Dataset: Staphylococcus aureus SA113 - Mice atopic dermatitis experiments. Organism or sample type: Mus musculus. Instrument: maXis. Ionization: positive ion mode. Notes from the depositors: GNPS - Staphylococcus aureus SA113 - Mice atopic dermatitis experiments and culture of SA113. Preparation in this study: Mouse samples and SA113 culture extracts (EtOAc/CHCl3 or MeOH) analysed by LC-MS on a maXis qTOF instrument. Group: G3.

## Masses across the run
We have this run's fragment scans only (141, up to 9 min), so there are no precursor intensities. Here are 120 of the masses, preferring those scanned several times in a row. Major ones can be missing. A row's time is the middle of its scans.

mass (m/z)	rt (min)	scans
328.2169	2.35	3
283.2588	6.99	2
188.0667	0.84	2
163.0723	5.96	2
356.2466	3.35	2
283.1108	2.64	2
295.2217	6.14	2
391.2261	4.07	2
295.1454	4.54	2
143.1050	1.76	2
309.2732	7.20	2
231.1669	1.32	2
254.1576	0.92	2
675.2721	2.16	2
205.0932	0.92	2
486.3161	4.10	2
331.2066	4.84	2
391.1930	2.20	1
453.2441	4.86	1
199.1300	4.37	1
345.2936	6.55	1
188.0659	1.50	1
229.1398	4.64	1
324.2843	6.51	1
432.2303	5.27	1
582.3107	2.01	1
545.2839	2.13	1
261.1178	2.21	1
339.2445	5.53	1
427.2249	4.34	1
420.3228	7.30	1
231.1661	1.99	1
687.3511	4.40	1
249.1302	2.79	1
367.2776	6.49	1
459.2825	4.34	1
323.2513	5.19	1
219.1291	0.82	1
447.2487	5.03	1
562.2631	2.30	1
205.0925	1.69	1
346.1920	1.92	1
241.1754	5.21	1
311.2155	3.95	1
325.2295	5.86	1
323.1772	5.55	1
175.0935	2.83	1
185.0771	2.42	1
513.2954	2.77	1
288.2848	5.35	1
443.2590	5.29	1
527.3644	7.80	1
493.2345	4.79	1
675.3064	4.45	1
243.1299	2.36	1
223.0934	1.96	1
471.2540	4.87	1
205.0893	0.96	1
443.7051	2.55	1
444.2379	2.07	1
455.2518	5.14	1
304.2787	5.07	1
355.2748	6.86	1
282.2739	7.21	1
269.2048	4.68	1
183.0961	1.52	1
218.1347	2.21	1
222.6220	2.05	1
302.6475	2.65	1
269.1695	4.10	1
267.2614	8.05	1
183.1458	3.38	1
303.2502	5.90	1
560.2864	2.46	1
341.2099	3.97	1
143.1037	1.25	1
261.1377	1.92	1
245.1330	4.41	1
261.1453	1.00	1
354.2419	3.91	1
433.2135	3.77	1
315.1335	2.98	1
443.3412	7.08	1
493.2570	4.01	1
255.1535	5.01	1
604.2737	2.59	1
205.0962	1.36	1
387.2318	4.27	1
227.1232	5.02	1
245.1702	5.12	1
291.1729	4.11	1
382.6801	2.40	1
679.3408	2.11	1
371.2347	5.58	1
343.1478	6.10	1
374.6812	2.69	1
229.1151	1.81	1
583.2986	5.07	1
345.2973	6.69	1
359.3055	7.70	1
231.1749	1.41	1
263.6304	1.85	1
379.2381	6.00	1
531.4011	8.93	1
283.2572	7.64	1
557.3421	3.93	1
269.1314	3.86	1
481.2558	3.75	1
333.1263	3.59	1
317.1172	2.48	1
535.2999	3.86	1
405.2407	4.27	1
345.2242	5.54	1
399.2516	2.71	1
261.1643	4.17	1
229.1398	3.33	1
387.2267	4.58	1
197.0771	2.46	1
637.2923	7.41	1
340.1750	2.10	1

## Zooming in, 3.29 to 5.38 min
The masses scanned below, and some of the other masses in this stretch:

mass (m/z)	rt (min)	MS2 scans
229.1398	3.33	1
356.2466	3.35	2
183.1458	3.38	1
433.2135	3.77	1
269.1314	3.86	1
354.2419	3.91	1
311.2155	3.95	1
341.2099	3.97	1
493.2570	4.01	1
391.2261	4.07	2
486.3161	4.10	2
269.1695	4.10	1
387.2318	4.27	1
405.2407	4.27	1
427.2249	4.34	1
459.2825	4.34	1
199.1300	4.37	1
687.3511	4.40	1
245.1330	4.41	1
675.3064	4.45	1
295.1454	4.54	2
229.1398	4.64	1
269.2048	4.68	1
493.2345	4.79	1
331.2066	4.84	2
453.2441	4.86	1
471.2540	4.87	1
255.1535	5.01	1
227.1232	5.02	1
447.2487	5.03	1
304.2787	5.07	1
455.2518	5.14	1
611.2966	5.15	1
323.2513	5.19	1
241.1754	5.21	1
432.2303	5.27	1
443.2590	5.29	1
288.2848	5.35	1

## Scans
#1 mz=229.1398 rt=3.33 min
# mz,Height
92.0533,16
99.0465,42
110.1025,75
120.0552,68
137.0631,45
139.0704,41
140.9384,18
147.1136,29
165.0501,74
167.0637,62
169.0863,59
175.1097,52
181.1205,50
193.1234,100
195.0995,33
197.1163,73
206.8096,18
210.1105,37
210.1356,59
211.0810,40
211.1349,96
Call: Precursor loses CH4O to 197.1163, 3 H2O to 175.1097.

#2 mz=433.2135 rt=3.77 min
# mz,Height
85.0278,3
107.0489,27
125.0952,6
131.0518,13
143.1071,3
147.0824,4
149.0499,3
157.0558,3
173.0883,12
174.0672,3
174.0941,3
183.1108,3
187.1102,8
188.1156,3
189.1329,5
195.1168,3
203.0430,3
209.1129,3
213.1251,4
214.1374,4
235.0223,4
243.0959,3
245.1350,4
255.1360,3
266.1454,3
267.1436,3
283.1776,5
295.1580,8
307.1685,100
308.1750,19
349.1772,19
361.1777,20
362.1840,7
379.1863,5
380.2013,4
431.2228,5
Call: Ranked ion formulas (unconfirmed): C23H33N2O4S+ 0.11.

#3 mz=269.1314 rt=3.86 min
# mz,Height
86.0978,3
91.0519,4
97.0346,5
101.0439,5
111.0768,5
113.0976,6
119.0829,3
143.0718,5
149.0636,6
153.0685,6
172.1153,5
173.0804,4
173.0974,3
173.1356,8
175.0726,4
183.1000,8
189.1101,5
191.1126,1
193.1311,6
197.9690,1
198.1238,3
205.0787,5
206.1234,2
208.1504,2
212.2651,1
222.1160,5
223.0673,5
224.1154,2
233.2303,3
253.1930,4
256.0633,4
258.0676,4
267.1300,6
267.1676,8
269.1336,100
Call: Small ions: 113.0976 C7H13O+, 86.0978 C5H12N+.

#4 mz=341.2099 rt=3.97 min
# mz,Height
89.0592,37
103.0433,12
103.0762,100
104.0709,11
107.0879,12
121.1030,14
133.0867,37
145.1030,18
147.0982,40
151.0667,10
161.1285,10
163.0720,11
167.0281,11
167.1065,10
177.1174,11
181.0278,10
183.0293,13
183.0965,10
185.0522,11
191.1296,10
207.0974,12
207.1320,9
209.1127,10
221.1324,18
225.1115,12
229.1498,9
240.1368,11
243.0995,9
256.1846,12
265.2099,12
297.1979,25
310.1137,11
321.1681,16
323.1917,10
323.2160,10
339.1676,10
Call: Small ions: 121.1030 C9H13+, 104.0709 C4H10NO2+, 89.0592 C4H9O2+.

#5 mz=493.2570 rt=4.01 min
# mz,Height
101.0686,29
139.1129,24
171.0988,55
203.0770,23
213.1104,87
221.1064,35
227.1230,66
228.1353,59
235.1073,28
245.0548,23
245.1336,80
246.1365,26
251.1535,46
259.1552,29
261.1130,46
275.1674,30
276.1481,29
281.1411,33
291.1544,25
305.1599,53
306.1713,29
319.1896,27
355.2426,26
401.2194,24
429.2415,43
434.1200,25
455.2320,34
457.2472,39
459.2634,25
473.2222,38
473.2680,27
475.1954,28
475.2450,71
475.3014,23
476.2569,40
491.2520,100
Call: No annotation.

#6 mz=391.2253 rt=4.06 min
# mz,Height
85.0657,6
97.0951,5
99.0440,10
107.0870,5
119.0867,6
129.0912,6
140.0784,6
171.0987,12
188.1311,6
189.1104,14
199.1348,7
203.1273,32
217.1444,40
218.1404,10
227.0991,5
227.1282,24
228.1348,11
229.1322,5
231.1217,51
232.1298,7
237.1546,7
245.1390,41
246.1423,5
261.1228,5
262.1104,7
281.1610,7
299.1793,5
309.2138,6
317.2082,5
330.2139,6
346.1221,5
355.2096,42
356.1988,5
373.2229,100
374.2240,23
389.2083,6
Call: [M+H]+ of C20H32F2O5; best candidate, uncertain: Lubiprostone, CCCCC(F)(F)C1(O)CCC2C(CC(=O)C2CCCCCCC(=O)O)O1. Confidence 0.58.
Peaks: 373.2229 C20H31F2O4+; 355.2096 C20H29F2O3+; 245.1390 C12H21O5+; 217.1444 C11H21O4+; 203.1273 C10H19O4+; 199.1348 C11H19O3+; 189.1104 C10H15F2O+; 171.0987 C10H13F2+; 129.0912 C7H13O2+; 99.0440 C5H7O2+; 85.0657 C5H9O+

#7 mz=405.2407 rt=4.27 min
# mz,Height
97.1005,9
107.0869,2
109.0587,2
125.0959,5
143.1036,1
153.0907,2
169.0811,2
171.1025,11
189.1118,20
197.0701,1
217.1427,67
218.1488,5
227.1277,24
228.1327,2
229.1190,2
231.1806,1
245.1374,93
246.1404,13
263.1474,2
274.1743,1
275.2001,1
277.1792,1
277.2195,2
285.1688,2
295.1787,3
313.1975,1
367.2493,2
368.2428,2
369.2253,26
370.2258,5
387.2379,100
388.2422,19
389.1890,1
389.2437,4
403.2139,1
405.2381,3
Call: Ion formula probably C20H37O8+.
Peaks: 387.2379 C20H35O7+; 369.2253 C20H33O6+; 245.1374 C12H21O5+; 227.1277 C12H19O4+; 217.1427 C11H21O4+; 189.1118 C9H17O4+; 171.1025 C9H15O3+; 125.0959 C8H13O+; 97.1005 C7H13+

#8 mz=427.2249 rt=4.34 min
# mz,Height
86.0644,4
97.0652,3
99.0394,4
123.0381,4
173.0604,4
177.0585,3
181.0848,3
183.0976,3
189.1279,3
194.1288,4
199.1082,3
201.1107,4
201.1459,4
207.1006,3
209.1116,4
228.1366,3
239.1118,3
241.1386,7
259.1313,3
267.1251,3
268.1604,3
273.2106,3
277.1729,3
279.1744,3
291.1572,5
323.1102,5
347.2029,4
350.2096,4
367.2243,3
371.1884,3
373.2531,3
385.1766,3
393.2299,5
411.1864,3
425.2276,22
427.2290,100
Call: Ion formula probably C20H36NaO8+. Another ion of the same compound would help confirm this.

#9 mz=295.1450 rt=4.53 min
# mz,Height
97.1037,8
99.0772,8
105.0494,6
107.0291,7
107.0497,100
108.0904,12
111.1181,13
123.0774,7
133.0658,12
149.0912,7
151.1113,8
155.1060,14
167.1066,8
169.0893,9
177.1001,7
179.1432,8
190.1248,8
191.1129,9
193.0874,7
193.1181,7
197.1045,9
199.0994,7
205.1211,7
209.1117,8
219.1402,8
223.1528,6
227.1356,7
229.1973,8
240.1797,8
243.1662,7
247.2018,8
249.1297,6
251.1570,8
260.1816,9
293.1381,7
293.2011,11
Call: Small ions: 149.0912 C5H13N2O3+, 111.1181 C8H15+. Ranked ion formulas (unconfirmed): C15H23N2O2S+ 0.13.

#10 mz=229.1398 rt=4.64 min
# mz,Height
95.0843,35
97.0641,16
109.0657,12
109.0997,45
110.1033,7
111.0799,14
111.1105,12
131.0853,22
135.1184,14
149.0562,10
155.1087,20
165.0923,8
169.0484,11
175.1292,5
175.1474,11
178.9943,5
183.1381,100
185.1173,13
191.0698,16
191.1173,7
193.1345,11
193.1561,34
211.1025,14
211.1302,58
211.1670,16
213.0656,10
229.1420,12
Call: Precursor loses H2O to 211.1302, CH2O2 to 183.1381. Small ions: 135.1184 C10H15+.

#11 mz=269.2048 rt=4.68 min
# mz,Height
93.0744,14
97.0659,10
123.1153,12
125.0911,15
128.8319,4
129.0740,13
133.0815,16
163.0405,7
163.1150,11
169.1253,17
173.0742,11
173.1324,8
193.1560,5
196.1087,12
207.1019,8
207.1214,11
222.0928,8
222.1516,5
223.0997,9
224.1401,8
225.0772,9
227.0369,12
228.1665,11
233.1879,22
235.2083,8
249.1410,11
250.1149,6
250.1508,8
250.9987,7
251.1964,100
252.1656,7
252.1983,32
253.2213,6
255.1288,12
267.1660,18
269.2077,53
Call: Precursor loses H2O to 251.1964, 2 H2O to 233.1879.

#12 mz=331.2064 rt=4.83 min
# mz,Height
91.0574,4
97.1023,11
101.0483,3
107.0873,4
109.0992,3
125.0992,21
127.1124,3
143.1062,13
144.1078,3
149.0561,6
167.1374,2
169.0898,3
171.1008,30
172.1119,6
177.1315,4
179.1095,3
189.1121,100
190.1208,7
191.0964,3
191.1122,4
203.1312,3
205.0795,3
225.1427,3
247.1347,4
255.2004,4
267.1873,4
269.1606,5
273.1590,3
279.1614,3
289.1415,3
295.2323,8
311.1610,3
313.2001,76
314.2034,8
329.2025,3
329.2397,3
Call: Precursor loses H2O to 313.2001. Small ions: 97.1023 C7H13+. Ranked ion formulas (unconfirmed): C17H31O6+ 0.17.

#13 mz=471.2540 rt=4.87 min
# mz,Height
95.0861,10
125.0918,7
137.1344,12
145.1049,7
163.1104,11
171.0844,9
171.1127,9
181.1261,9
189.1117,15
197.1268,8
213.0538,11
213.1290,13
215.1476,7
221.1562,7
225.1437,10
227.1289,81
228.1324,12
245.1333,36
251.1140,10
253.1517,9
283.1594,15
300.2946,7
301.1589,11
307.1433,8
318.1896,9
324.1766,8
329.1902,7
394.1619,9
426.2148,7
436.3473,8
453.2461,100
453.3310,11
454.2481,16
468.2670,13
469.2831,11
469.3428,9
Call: Precursor loses H2O to 453.2461. Small ions: 137.1344 C10H17+, 95.0861 C7H11+.

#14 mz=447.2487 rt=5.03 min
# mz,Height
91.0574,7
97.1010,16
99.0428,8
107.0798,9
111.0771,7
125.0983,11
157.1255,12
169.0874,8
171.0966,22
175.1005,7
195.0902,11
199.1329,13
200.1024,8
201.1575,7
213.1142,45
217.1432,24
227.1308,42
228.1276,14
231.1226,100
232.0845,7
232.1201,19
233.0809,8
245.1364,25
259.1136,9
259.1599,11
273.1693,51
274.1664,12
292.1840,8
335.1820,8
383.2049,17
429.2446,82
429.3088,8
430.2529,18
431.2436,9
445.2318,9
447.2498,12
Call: Precursor loses H2O to 429.2446. Small ions: 97.1010 C7H13+.

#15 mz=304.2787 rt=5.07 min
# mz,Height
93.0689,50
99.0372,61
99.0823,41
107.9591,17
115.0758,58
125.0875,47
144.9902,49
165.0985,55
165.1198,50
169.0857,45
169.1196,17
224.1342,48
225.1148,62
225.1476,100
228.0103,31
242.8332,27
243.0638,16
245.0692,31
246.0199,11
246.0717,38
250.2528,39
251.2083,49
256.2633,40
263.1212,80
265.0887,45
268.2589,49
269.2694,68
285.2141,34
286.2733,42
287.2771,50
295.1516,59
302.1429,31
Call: Precursor loses 2 H2O to 268.2589. Small ions: 99.0823 C6H11O+.

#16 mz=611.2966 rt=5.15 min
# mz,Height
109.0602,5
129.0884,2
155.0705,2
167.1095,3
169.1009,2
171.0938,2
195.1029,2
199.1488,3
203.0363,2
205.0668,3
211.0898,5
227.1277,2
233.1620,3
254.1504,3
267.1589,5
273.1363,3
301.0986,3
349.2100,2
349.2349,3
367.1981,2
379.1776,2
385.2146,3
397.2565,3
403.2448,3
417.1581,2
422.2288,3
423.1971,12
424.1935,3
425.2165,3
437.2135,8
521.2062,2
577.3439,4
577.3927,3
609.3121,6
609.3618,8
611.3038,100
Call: Ion formula probably C29H48NaO12+.
Peaks: 611.3038 C29H48NaO12+ (precursor); 423.1971 C20H32NaO8+; 379.1776 C20H27O7+; 367.1981 C16H31O9+; 273.1363 C13H21O6+; 203.0363 C11H7O4+; 199.1488 C15H19+; 195.1029 C11H15O3+; 155.0705 C8H11O3+

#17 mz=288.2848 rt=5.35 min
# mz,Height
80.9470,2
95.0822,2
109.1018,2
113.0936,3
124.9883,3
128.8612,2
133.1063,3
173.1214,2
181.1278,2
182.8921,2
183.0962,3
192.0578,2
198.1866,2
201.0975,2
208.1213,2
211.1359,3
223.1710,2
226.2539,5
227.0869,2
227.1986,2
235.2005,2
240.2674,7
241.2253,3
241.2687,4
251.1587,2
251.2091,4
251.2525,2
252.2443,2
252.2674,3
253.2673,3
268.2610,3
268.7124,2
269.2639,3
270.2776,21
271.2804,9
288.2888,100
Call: Precursor loses H2O to 270.2776, 2 H2O to 252.2674.

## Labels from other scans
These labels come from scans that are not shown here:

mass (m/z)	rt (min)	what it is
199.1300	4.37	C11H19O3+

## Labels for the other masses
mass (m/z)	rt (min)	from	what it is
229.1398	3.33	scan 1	no label
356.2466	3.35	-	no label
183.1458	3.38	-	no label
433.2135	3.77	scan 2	no label
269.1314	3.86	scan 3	no label
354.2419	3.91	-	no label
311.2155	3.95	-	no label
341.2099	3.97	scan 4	no label
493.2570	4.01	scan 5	no label
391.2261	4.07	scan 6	tentatively Lubiprostone, C20H32F2O5 [M+H]+
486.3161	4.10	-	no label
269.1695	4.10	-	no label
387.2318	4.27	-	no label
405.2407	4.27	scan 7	tentatively C20H37O8+
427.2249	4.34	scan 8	tentatively C20H36NaO8+
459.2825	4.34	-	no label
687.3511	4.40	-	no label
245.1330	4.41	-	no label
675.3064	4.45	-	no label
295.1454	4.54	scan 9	no label
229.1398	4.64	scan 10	no label
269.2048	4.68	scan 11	no label
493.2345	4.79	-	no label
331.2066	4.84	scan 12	no label
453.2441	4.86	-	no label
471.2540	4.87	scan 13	no label
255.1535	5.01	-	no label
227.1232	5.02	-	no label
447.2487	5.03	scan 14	no label
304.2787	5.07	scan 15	no label
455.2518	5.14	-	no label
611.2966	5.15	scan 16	tentatively C29H48NaO12+
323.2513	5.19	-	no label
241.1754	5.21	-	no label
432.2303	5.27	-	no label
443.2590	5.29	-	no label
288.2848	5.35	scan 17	no label